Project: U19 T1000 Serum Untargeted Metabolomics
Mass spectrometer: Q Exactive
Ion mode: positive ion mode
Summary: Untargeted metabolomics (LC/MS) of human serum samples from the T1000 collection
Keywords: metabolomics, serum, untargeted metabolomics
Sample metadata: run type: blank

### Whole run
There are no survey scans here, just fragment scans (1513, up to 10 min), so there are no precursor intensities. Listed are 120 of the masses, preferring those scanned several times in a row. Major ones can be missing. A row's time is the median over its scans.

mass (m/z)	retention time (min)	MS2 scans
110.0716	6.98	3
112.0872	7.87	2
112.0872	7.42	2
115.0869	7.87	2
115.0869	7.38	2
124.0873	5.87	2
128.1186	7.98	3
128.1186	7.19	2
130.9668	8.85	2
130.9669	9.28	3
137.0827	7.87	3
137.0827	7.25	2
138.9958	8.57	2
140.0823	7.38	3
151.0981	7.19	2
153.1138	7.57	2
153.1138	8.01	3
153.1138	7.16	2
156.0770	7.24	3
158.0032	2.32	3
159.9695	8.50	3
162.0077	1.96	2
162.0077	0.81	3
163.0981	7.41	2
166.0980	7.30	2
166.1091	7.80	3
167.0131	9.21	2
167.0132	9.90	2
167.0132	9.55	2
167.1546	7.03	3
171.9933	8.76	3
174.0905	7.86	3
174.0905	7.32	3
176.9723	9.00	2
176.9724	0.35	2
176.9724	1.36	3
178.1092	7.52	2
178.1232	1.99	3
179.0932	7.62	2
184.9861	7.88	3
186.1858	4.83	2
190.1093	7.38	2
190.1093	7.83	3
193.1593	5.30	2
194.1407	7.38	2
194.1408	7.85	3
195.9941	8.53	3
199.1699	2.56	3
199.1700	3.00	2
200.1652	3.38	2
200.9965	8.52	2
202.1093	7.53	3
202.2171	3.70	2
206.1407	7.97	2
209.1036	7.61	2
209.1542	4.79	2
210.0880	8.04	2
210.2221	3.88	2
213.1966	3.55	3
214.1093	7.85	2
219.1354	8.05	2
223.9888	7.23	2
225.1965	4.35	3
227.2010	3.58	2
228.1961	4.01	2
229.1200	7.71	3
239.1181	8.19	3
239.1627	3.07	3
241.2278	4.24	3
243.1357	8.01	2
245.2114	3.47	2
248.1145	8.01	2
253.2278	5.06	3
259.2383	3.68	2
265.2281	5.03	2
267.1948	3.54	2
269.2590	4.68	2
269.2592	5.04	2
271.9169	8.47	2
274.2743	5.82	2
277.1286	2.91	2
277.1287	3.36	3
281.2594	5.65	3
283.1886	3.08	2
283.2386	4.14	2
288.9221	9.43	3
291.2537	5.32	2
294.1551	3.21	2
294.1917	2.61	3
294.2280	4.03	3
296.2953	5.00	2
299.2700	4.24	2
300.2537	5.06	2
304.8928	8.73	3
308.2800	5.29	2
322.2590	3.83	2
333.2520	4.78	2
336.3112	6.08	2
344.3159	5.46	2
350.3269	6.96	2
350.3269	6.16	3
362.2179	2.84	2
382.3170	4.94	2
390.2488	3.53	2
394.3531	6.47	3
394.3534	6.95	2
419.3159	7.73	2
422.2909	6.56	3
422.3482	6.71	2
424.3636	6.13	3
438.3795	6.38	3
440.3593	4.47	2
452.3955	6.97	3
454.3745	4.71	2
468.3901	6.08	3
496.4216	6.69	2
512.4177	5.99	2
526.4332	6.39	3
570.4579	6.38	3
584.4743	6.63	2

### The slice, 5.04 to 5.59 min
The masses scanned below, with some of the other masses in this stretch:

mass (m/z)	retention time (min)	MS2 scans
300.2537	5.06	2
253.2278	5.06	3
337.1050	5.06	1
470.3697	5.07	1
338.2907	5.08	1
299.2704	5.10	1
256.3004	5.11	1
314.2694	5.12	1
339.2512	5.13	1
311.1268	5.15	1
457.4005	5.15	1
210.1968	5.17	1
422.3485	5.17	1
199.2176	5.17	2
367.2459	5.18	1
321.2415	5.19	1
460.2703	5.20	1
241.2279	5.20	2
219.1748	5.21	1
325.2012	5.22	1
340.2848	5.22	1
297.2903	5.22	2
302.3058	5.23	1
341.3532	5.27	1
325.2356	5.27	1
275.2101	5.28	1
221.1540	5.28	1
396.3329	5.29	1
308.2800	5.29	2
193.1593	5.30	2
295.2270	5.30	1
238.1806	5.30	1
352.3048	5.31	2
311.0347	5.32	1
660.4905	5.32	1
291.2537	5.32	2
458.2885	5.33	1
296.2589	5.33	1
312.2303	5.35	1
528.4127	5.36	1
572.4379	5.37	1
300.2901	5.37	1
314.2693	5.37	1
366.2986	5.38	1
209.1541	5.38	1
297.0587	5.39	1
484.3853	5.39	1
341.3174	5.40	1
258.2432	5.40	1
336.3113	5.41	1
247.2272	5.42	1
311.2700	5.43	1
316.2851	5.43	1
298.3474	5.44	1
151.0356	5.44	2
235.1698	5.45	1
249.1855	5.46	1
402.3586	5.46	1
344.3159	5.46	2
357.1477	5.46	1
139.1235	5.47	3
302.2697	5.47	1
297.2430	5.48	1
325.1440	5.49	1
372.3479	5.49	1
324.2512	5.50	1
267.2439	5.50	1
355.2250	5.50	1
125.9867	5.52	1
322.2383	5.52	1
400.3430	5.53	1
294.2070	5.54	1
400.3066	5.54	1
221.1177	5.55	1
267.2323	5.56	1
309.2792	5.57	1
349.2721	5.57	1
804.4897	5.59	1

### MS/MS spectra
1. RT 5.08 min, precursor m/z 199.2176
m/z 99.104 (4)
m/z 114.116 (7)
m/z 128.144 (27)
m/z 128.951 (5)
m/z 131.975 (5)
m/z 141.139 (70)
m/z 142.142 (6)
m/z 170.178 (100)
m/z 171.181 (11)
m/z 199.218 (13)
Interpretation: Tentative formulas, best first: C12H27N2+ 0.51. Top candidate: [M+H]+ of C12H26N2. Under C12H27N2+: fragments: 141.139 C8H17N2+, 128.144 C8H18N+. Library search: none.

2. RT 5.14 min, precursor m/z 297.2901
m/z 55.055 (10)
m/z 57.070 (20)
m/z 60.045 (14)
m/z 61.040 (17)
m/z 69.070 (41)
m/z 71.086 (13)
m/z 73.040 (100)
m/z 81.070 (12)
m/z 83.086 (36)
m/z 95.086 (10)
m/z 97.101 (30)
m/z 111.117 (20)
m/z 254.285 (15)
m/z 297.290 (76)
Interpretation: [M+H]+ of C18H36N2O; a weak lead is [(Z)-heptadec-8-enyl]urea, CCCCCCCCC=CCCCCCCCNC(N)=O or something close to it. Estimated probability 0.55.
Assigned peaks:
  55.055 = C4H7+
  57.070 = C4H9+
  60.045 = C2H6NO+
  69.070 = C5H9+
  71.086 = C5H11+
  73.040 = C2H5N2O+
  81.070 = C6H9+
  83.086 = C6H11+
  95.086 = C7H11+
  97.101 = C7H13+
  111.117 = C8H15+
  254.285 = C17H36N+
  297.290 = C18H37N2O+ (precursor)

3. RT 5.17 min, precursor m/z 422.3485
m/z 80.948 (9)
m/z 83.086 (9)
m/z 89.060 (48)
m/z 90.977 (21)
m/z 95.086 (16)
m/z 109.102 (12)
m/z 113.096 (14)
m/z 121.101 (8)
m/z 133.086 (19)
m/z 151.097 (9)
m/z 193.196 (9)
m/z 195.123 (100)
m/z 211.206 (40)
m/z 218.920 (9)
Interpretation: Ion C22H48NO6+, likely [M+NH4]+ of C22H44O6; structure open. Estimated probability 0.90.
Assigned peaks:
  83.086 = C6H11+
  95.086 = C7H11+
  109.102 = C8H13+
  113.096 = C7H13O+
  121.101 = C9H13+
  151.097 = C6H15O4+
  193.196 = C14H25+
  195.123 = C8H19O5+
  211.206 = C14H27O+

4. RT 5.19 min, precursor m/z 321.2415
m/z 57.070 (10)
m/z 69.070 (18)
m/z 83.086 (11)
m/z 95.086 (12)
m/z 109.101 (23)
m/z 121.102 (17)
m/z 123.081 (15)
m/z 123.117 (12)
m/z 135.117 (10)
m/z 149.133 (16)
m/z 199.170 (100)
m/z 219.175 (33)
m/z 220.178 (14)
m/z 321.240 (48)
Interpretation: Ion C18H34NaO3+, likely [M+Na]+ of C18H34O3; structure open. Estimated probability 0.72.
Assigned peaks:
  57.070 = C4H9+
  69.070 = C5H9+
  83.086 = C6H11+
  95.086 = C7H11+
  109.101 = C8H13+
  121.102 = C9H13+
  123.081 = C8H11O+
  123.117 = C9H15+
  135.117 = C10H15+
  149.133 = C11H17+
  199.170 = C12H23O2+
  219.175 = C15H23O+
  321.240 = C18H34NaO3+ (precursor)

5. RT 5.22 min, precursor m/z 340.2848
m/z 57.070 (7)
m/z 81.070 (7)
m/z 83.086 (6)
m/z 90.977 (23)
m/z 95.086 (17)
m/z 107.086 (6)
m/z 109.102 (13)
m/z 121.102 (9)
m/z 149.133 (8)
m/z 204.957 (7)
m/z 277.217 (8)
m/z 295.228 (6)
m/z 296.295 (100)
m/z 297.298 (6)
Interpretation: Ion formula C20H38NO3+; adduct and structure open. Estimated probability 1.00.
Assigned peaks:
  57.070 = C4H9+
  81.070 = C6H9+
  83.086 = C6H11+
  95.086 = C7H11+
  107.086 = C8H11+
  109.102 = C8H13+
  121.102 = C9H13+
  149.133 = C11H17+
  277.217 = C18H29O2+
  295.228 = C18H31O3+
  296.295 = C19H38NO+

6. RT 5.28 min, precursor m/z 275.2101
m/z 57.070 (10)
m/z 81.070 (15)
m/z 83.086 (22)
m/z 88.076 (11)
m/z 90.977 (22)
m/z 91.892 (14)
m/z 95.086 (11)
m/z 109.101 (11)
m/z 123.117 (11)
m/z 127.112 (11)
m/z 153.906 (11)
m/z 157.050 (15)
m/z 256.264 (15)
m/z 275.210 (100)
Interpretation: Ion C15H28N2NaO+, likely [M+Na]+ of C15H28N2O; structure open. Another ion of the same compound would help confirm this. Estimated probability 0.74.
Assigned peaks:
  57.070 = C4H9+
  81.070 = C6H9+
  83.086 = C6H11+
  88.076 = C4H10NO+
  95.086 = C7H11+
  109.101 = C8H13+
  123.117 = C9H15+
  127.112 = C8H15O+
  275.210 = C15H28N2NaO+ (precursor)

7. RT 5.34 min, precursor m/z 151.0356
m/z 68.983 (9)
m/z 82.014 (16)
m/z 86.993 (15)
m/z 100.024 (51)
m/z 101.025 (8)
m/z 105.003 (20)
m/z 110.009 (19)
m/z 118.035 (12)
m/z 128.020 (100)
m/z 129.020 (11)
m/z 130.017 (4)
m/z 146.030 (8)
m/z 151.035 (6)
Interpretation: Probably not a sample metabolite as such: magnesium adduct ion, MgC5H7N2O2+. Estimated probability 0.79.

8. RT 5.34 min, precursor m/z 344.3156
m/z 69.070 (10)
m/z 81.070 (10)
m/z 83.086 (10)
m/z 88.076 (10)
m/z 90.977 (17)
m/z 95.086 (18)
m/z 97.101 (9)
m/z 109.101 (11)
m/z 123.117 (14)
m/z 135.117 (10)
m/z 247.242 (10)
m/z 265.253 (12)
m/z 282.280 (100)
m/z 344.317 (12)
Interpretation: Ion formula probably C20H42NO3+. Estimated probability 0.81.
Assigned peaks:
  69.070 = C5H9+
  81.070 = C6H9+
  83.086 = C6H11+
  88.076 = C4H10NO+
  95.086 = C7H11+
  97.101 = C7H13+
  109.101 = C8H13+
  123.117 = C9H15+
  135.117 = C10H15+
  247.242 = C18H31+
  265.253 = C18H33O+
  282.280 = C18H36NO+
  344.317 = C20H42NO3+ (precursor)

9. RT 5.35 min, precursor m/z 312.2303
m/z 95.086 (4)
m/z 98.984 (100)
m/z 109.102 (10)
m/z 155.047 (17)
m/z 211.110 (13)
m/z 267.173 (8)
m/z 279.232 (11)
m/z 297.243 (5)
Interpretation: Ion C14H35NO4P+, likely [M+NH4]+ of C14H31O4P; structure open. Estimated probability 0.75. Class: Organic phosphoric acids and derivatives.
Assigned peaks:
  95.086 = C7H11+
  98.984 = H4O4P+
  109.102 = C8H13+
  155.047 = C4H12O4P+
  211.110 = C8H20O4P+
  267.173 = C12H28O4P+

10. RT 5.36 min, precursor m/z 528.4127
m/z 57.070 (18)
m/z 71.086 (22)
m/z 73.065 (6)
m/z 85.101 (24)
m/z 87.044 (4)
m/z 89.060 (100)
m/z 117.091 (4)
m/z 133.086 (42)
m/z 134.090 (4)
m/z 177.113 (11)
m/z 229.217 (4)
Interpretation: Likely CCCCCCCCCCOCCOCCOCCOCCOCCOCCOCCOCCO or a close isomer (C26H54O9, [M+NH4]+). Estimated probability 0.71. Class: Organooxygen compounds.
Assigned peaks:
  57.070 = C4H9+
  71.086 = C5H11+
  73.065 = C4H9O+
  85.101 = C6H13+
  87.044 = C4H7O2+
  89.060 = C4H9O2+
  117.091 = C6H13O2+
  133.086 = C6H13O3+
  177.113 = C8H17O4+
  229.217 = C14H29O2+

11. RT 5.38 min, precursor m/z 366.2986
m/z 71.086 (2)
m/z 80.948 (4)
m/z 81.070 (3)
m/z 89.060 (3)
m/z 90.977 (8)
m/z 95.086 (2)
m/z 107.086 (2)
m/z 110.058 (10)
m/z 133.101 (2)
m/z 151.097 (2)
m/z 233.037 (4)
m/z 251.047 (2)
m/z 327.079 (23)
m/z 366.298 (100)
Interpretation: Ion formula C20H41NNaO3+; adduct and structure open. Another ion of the same compound would help confirm this.

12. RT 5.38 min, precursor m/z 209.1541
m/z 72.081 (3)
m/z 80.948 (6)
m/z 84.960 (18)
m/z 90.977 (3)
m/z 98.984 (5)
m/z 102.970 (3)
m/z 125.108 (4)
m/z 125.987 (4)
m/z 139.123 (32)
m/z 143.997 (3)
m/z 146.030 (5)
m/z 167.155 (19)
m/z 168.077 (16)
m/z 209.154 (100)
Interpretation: Ion formula probably C13H21O2+. The call may need more than this one scan.

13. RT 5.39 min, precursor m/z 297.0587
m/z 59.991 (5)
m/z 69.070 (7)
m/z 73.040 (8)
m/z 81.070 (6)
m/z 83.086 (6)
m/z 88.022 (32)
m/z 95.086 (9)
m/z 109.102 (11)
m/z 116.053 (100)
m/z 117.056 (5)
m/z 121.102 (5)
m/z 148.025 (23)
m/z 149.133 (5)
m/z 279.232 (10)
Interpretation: Low-mass fragments fit 95.086 C7H11+, 83.086 C6H11+, 81.070 C6H9+, 73.040 C2H5N2O+, 69.070 C5H9+. No formula scored well. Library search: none.

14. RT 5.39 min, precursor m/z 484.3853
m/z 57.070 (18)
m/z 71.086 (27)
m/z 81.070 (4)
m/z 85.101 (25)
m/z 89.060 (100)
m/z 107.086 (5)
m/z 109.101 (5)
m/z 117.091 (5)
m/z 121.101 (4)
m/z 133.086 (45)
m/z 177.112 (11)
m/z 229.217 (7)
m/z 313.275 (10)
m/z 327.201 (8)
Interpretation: [M+NH4]+ of C24H50O8; a weak lead is CCCCCCCCCCOCCOCCOCCOCCOCCOCCOCCO or something close to it. Estimated probability 0.66. Class: Organooxygen compounds.
Assigned peaks:
  57.070 = C4H9+
  71.086 = C5H11+
  81.070 = C6H9+
  85.101 = C6H13+
  89.060 = C4H9O2+
  107.086 = C8H11+
  109.101 = C8H13+
  117.091 = C6H13O2+
  121.101 = C9H13+
  133.086 = C6H13O3+
  177.112 = C8H17O4+
  229.217 = C14H29O2+

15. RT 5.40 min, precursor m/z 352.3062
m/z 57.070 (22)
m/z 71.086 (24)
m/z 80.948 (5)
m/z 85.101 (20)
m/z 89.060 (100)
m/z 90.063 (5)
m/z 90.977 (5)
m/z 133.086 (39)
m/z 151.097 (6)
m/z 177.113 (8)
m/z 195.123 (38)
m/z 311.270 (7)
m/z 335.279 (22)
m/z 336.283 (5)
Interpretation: [M+NH4]+ of C18H38O5; a weak lead is 2-[2-[2-(2-decoxyethoxy)ethoxy]ethoxy]ethanol, CCCCCCCCCCOCCOCCOCCOCCO or something close to it. Estimated probability 0.61. Class: Organooxygen compounds.
Assigned peaks:
  57.070 = C4H9+
  71.086 = C5H11+
  85.101 = C6H13+
  151.097 = C6H15O4+
  195.123 = C8H19O5+
  335.279 = C18H39O5+

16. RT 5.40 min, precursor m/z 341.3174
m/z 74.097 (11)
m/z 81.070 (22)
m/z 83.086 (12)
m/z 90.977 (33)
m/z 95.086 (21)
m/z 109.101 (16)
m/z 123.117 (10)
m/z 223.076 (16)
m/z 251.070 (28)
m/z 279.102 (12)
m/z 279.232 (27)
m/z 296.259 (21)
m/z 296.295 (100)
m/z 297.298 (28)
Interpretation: Losses from the precursor: CH3NO to 296.295, C2H7N to 296.259. Low-mass fragments fit 123.117 C9H15+, 109.101 C8H13+, 95.086 C7H11+, 83.086 C6H11+, 81.070 C6H9+, 74.097 C4H12N+. No formula scored well. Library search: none.

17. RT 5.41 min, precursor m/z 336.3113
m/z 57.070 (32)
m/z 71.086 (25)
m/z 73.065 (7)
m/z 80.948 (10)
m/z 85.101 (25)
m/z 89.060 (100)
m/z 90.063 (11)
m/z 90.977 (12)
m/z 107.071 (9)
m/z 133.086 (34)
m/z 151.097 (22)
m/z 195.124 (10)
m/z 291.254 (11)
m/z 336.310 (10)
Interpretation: Likely Triethylene Glycol Monododecyl Ether, CCCCCCCCCCCCOCCOCCOCCO or a close isomer (C18H38O4, [M+NH4]+). Estimated probability 0.73. Class: Organooxygen compounds.
Assigned peaks:
  57.070 = C4H9+
  71.086 = C5H11+
  73.065 = C4H9O+
  85.101 = C6H13+
  107.071 = C4H11O3+
  151.097 = C6H15O4+
  291.254 = C16H35O4+
  336.310 = C18H42NO4+ (precursor)

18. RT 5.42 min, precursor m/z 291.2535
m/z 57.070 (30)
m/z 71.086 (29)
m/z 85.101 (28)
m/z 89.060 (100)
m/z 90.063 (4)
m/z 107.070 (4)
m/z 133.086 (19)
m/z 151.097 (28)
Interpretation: [M+H]+ of C16H34O4; a weak lead is 2-[2-(2-decoxyethoxy)ethoxy]ethanol, CCCCCCCCCCOCCOCCOCCO or something close to it. Estimated probability 0.54. Class: Organooxygen compounds.
Assigned peaks:
  57.070 = C4H9+
  71.086 = C5H11+
  85.101 = C6H13+
  107.070 = C4H11O3+
  151.097 = C6H15O4+

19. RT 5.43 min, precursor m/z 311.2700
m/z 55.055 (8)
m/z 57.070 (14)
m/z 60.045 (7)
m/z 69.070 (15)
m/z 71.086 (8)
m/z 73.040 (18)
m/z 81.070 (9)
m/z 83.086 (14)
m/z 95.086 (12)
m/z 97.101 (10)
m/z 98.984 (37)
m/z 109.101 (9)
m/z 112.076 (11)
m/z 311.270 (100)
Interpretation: Low-mass fragments fit 112.076 C6H10NO+, 109.101 C8H13+, 97.101 C7H13+, 95.086 C7H11+, 83.086 C6H11+, 81.070 C6H9+, 73.040 C2H5N2O+, 71.086 C5H11+, 69.070 C5H9+, 60.045 C2H6NO+, 57.070 C4H9+, 55.055 C4H7+. No formula scored well. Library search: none.

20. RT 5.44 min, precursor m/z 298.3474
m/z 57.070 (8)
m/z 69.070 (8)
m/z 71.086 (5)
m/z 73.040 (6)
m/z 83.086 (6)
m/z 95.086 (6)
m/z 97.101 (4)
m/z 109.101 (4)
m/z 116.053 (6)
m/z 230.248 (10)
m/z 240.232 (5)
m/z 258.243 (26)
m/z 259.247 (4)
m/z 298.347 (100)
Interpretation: Ion formula probably C20H44N+. This scan alone may not settle the call.

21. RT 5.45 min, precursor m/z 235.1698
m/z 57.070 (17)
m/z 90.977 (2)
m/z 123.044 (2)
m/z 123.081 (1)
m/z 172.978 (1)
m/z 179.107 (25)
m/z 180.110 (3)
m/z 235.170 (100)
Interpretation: Likely 3,5-Ditert-butyl-4-hydroxybenzaldehyde, CC(C)(C)c1cc(C=O)cc(C(C)(C)C)c1O (C15H22O2, [M+H]+). Estimated probability 0.86.
Ranked candidates for C15H22O2 [M+H]+:
  3,5-Ditert-butyl-4-hydroxybenzaldehyde, CC(C)(C)c1cc(C=O)cc(C(C)(C)C)c1O: 0.86
  3,5-Di-tert-butylsalicylaldehyde, CC(C)(C)c1cc(C=O)c(O)c(C(C)(C)C)c1: 0.06
  other: 0.08
Assigned peaks:
  57.070 = C4H9+ from *C(C)(C)C
  123.044 = C7H7O2+
  123.081 = C8H11O+
  179.107 = C11H15O2+ from *c1cc(C=O)cc(C(C)(C)C)c1O
  235.170 = C15H23O2+ (precursor)

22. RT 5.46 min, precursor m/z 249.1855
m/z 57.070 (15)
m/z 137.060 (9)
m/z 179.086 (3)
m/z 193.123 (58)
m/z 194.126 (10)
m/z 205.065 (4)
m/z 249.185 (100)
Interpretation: Likely 3',5'-Bis(tert-butyl)-4'-hydroxyacetophenone, CC(=O)c1cc(C(C)(C)C)c(O)c(C(C)(C)C)c1 (C16H24O2, [M+H]+). Estimated probability 0.74.
Ranked candidates for C16H24O2 [M+H]+:
  3',5'-Bis(tert-butyl)-4'-hydroxyacetophenone, CC(=O)c1cc(C(C)(C)C)c(O)c(C(C)(C)C)c1: 0.74
  1-(3,5-ditert-butyl-2-hydroxyphenyl)ethanone, CC(=O)c1cc(C(C)(C)C)cc(C(C)(C)C)c1O: 0.03
  7-tert-butyl-2,2,8-trimethyl-3,4-dihydrochromen-6-ol, Cc1c2c(cc(O)c1C(C)(C)C)CCC(C)(C)O2: 0.03
  other: 0.20
Assigned peaks:
  57.070 = C4H9+ from *C(C)(C)C
  137.060 = C8H9O2+
  193.123 = C12H17O2+ from *c1cc(C(C)=O)cc(C(C)(C)C)c1O
  249.185 = C16H25O2+ (precursor)

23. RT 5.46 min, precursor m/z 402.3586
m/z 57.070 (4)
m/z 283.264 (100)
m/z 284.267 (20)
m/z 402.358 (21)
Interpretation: [M]+ of C23H48NO4; a weak lead is 2-hexadecanoyloxyethyl-bis(2-hydroxyethyl)-methylazanium, CCCCCCCCCCCCCCCC(=O)OCC[N+](C)(CCO)CCO or something close to it. Estimated probability 0.68.
Assigned peaks:
  57.070 = C4H9+
  283.264 = C18H35O2+
  402.358 = C23H48NO4+ (precursor)

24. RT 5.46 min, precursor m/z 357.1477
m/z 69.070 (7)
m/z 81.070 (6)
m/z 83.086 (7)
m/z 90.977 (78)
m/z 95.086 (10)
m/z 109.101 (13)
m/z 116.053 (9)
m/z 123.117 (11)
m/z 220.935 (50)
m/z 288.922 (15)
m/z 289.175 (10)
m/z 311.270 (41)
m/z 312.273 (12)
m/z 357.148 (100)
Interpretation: Low-mass fragments fit 123.117 C9H15+, 109.101 C8H13+, 95.086 C7H11+, 83.086 C6H11+, 81.070 C6H9+, 69.070 C5H9+. No formula scored well. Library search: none.

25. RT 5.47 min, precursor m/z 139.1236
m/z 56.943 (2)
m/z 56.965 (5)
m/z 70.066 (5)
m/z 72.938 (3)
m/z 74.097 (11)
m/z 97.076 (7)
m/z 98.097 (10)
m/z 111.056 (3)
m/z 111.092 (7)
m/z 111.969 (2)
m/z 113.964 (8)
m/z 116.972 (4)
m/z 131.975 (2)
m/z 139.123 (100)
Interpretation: Ion formula probably C8H15N2+. This scan alone may not settle the call. Estimated probability 0.78.
Assigned peaks:
  70.066 = C4H8N+
  74.097 = C4H12N+
  97.076 = C5H9N2+
  98.097 = C6H12N+
  111.092 = C6H11N2+
  139.123 = C8H15N2+ (precursor)

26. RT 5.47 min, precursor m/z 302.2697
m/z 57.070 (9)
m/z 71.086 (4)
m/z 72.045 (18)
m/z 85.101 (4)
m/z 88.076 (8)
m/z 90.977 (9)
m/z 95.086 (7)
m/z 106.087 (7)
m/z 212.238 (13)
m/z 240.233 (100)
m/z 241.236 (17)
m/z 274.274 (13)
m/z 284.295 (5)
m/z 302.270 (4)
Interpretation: Ion C17H36NO3+, likely [M+H]+ of C17H35NO3; structure open. Estimated probability 0.88.
Assigned peaks:
  57.070 = C4H9+
  71.086 = C5H11+
  72.045 = C3H6NO+
  85.101 = C6H13+
  88.076 = C4H10NO+
  95.086 = C7H11+
  106.087 = C4H12NO2+
  212.238 = C14H30N+
  240.233 = C15H30NO+
  274.274 = C16H36NO2+
  302.270 = C17H36NO3+ (precursor)

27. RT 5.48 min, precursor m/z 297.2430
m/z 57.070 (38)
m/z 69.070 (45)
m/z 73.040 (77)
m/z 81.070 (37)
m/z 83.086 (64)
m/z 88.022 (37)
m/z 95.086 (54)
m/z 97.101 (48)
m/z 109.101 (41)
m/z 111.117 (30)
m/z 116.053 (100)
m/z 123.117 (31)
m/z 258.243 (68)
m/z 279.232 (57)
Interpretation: Ion formula C18H33O3+; adduct and structure open. Estimated probability 1.00.
Assigned peaks:
  57.070 = C4H9+
  69.070 = C5H9+
  81.070 = C6H9+
  83.086 = C6H11+
  95.086 = C7H11+
  97.101 = C7H13+
  109.101 = C8H13+
  111.117 = C8H15+
  123.117 = C9H15+
  279.232 = C18H31O2+

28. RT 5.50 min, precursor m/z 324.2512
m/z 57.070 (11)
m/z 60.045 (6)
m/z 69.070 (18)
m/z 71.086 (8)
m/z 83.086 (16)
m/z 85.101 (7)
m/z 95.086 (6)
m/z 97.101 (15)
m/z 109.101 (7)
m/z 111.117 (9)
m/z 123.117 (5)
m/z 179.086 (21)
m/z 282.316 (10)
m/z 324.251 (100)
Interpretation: Elutes with scan 26, and the two masses fit one molecule, C17H35NO3, as [M+H]+ there and [M+Na]+ here. So this ion is probably C17H35NNaO3+.
Assigned peaks:
  57.070 = C4H9+
  60.045 = C2H6NO+
  69.070 = C5H9+
  71.086 = C5H11+
  83.086 = C6H11+
  85.101 = C6H13+
  95.086 = C7H11+
  97.101 = C7H13+
  109.101 = C8H13+
  111.117 = C8H15+
  123.117 = C9H15+
  324.251 = C17H35NNaO3+ (precursor)

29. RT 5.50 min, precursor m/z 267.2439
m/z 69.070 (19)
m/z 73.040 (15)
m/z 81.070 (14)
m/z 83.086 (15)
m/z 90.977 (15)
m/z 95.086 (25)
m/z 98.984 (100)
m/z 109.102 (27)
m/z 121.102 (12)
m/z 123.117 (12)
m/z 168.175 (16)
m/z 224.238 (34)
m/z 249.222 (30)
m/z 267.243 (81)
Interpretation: Losses from the precursor: HNCO to 224.238. Low-mass fragments fit 168.175 C11H22N+, 123.117 C9H15+, 121.102 C9H13+, 109.102 C8H13+, 95.086 C7H11+, 83.086 C6H11+, 81.070 C6H9+, 73.040 C2H5N2O+, 69.070 C5H9+. No formula scored well. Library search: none.

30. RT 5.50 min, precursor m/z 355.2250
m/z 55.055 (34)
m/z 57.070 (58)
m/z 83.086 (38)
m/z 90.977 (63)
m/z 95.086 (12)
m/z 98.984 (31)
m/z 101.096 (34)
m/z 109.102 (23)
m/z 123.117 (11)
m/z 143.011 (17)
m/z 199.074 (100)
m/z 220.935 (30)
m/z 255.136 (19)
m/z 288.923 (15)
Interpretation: Ion C16H36O6P+, likely [M+H]+ of C16H35O6P; structure open. Estimated probability 0.87.
Ranked candidates for C16H35O6P [M+H]+:
  CCCCOCCOP(=O)(OCCCC)OCCOCCCC (in silico): 0.21
  other: 0.79
Assigned peaks:
  55.055 = C4H7+
  57.070 = C4H9+
  83.086 = C6H11+
  95.086 = C7H11+
  98.984 = H4O4P+
  101.096 = C6H13O+
  109.102 = C8H13+
  123.117 = C9H15+
  143.011 = C2H8O5P+
  199.074 = C6H16O5P+
  255.136 = C10H24O5P+

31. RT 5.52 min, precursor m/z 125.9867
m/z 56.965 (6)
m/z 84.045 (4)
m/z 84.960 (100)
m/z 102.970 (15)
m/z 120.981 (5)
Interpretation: Probably not a sample metabolite as such: calcium adduct ion, CaC3H4NO2+. Estimated probability 0.65.

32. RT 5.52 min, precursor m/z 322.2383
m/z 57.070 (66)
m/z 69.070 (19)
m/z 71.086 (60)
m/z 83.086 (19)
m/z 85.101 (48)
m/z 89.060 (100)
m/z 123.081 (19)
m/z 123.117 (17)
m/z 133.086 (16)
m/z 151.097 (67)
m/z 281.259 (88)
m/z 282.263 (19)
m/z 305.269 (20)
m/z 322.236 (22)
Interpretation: Ion C19H32NO3+, likely [M+NH4]+ of C19H28O3; structure open. Estimated probability 0.87.
Assigned peaks:
  57.070 = C4H9+
  69.070 = C5H9+
  71.086 = C5H11+
  83.086 = C6H11+
  85.101 = C6H13+
  123.081 = C8H11O+
  123.117 = C9H15+
  322.236 = C19H32NO3+ (precursor)

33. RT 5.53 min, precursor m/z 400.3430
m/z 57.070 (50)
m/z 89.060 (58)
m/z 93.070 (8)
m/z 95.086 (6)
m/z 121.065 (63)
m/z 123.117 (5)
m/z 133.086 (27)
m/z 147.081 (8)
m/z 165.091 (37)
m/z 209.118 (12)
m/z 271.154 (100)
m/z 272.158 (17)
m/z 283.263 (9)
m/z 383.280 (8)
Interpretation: Ion formula C23H46NO4+; adduct and structure open. This scan alone may not settle the call. Estimated probability 0.94.
Assigned peaks:
  57.070 = C4H9+
  93.070 = C7H9+
  95.086 = C7H11+
  121.065 = C8H9O+
  123.117 = C9H15+
  147.081 = C10H11O+
  165.091 = C10H13O2+
  209.118 = C12H17O3+
  283.263 = C18H35O2+

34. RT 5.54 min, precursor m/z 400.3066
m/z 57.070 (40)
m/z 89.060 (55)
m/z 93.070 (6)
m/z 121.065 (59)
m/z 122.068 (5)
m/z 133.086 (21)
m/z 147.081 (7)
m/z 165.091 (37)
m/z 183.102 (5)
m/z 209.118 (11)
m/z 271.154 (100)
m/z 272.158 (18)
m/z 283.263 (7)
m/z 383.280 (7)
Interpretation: Likely Triton X-45(n=4), CC(C)(C)CC(C)(C)c1ccc(OCCOCCOCCOCCO)cc1 (C22H38O5, [M+NH4]+). Estimated probability 0.78. Class: Benzene and substituted derivatives.
Ranked candidates for C22H38O5 [M+NH4]+:
  Triton X-45(n=4), CC(C)(C)CC(C)(C)c1ccc(OCCOCCOCCOCCO)cc1: 0.78
  other: 0.22
Assigned peaks:
  57.070 = C4H9+ from *C(C)(C)C
  93.070 = C7H9+
  121.065 = C8H9O+
  147.081 = C10H11O+
  165.091 = C10H13O2+
  183.102 = C10H15O3+
  209.118 = C12H17O3+
  271.154 = C14H23O5+ from *c1ccc(OCCOCCOCCOCCO)cc1
  283.263 = C18H35O2+
  383.280 = C22H39O5+

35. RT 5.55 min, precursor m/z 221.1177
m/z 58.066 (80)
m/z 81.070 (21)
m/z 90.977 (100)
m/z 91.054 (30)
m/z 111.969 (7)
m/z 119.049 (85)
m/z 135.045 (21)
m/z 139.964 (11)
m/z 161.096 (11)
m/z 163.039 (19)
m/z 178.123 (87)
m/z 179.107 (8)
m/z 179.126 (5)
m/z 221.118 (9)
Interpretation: Ion C13H17O3+, likely [M+H]+ of C13H16O3; structure open. Much of the strong signal is not assigned to this ion.

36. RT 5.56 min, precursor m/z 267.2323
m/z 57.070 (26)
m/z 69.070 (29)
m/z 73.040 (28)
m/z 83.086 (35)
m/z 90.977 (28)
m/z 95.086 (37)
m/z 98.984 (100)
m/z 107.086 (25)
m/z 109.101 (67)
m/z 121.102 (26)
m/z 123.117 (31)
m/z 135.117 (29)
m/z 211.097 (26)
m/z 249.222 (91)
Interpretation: Ion C17H31O2+, likely [M+H]+ of C17H30O2; structure open. Estimated probability 0.77.
Assigned peaks:
  57.070 = C4H9+
  69.070 = C5H9+
  83.086 = C6H11+
  95.086 = C7H11+
  107.086 = C8H11+
  109.101 = C8H13+
  121.102 = C9H13+
  123.117 = C9H15+
  135.117 = C10H15+
  249.222 = C17H29O+

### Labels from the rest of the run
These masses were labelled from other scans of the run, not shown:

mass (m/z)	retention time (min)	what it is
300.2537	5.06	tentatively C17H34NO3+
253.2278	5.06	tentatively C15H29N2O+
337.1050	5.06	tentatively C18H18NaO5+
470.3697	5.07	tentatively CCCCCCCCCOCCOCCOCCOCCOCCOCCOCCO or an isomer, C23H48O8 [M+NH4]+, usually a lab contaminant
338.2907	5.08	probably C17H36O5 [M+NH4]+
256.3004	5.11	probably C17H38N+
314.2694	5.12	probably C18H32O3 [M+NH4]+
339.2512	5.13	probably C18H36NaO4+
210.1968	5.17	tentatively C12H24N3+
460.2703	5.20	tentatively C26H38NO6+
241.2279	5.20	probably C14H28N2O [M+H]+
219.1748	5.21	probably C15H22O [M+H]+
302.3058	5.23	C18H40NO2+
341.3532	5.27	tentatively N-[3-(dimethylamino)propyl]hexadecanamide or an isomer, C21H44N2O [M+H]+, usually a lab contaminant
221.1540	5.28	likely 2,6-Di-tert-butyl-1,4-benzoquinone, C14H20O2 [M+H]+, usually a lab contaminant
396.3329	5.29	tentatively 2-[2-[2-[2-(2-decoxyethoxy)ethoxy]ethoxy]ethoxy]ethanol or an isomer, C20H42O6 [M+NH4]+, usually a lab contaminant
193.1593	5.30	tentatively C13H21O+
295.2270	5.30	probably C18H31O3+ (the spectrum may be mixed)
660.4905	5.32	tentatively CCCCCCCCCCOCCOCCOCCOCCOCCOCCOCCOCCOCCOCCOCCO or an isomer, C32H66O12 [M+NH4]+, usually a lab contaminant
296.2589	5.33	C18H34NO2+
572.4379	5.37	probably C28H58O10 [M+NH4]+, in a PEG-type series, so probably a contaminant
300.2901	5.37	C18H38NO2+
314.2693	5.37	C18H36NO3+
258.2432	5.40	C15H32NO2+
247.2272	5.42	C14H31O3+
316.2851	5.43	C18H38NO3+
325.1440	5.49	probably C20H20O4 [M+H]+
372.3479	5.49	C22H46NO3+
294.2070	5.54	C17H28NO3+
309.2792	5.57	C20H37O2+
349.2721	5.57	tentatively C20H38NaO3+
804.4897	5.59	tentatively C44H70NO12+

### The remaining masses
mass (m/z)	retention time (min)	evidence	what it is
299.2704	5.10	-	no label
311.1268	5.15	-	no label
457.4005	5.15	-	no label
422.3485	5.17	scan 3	probably C22H44O6 [M+NH4]+
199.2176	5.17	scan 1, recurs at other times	no label (perhaps background, or a peak's tail)
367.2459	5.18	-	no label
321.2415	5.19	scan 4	probably C18H34O3 [M+Na]+
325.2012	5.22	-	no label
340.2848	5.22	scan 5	C20H38NO3+
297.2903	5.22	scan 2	tentatively [(Z)-heptadec-8-enyl]urea or an isomer, C18H36N2O [M+H]+
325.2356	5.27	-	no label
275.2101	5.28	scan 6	probably C15H28N2O [M+Na]+
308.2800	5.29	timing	probably [M+NH4]+ of the molecule that gives 291.2537 (tentatively 2-[2-(2-decoxyethoxy)ethoxy]ethanol or an isomer), usually a lab contaminant
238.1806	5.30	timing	probably [M+NH4]+ of the molecule that gives 221.1540 (likely 2,6-Di-tert-butyl-1,4-benzoquinone), usually a lab contaminant
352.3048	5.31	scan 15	tentatively 2-[2-[2-(2-decoxyethoxy)ethoxy]ethoxy]ethanol or an isomer, C18H38O5 [M+NH4]+, usually a lab contaminant
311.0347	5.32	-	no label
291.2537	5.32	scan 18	tentatively 2-[2-(2-decoxyethoxy)ethoxy]ethanol or an isomer, C16H34O4 [M+H]+, usually a lab contaminant
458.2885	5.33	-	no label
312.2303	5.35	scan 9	probably C14H31O4P [M+NH4]+
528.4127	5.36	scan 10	likely CCCCCCCCCCOCCOCCOCCOCCOCCOCCOCCOCCO or an isomer, C26H54O9 [M+NH4]+, usually a lab contaminant
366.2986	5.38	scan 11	probably C20H41NNaO3+
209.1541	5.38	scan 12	tentatively C13H21O2+
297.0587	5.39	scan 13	no label
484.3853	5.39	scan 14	tentatively CCCCCCCCCCOCCOCCOCCOCCOCCOCCOCCO or an isomer, C24H50O8 [M+NH4]+, usually a lab contaminant
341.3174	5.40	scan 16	no label
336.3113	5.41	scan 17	likely Triethylene Glycol Monododecyl Ether or an isomer, C18H38O4 [M+NH4]+, usually a lab contaminant
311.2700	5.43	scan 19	no label
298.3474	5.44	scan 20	tentatively C20H44N+
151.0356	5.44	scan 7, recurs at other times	probably a magnesium adduct ion (perhaps background, or a peak's tail)
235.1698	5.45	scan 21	likely 3,5-Ditert-butyl-4-hydroxybenzaldehyde, C15H22O2 [M+H]+, usually a lab contaminant
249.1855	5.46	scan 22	likely 3',5'-Bis(tert-butyl)-4'-hydroxyacetophenone, C16H24O2 [M+H]+, usually a lab contaminant
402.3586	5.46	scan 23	tentatively 2-hexadecanoyloxyethyl-bis(2-hydroxyethyl)-methylazanium or an isomer, C23H48NO4 [M]+, usually a lab contaminant
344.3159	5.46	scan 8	tentatively C20H42NO3+
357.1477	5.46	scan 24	no label
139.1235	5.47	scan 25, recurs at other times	tentatively C8H15N2+ (perhaps background, or a peak's tail)
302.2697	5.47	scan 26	probably C17H35NO3 [M+H]+
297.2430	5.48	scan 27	C18H33O3+
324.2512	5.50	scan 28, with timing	probably [M+Na]+ of the molecule that gives 302.2697 (C17H35NO3)
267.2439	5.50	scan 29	no label
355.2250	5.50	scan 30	probably C16H35O6P [M+H]+
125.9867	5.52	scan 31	probably a calcium adduct ion
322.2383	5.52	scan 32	probably C19H28O3 [M+NH4]+
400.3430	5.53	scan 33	probably C23H46NO4+
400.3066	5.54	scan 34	likely Triton X-45(n=4), C22H38O5 [M+NH4]+, usually a lab contaminant
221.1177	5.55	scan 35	probably C13H16O3 [M+H]+ (the spectrum may be mixed)
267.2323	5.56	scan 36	probably C17H30O2 [M+H]+

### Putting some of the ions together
- At 5.28 min, 2 masses probably come from one molecule, likely 2,6-Di-tert-butyl-1,4-benzoquinone (C14H20O2), usually a lab contaminant: 221.1540 [M+H]+ and 238.1806 [M+NH4]+.
- At 5.32 min, 2 masses probably come from one molecule, tentatively 2-[2-(2-decoxyethoxy)ethoxy]ethanol or an isomer (C16H34O4), usually a lab contaminant: 291.2537 [M+H]+ and 308.2800 [M+NH4]+.
- At 5.47 min, 2 masses probably come from one molecule, C17H35NO3: 302.2697 [M+H]+ and 324.2512 [M+Na]+.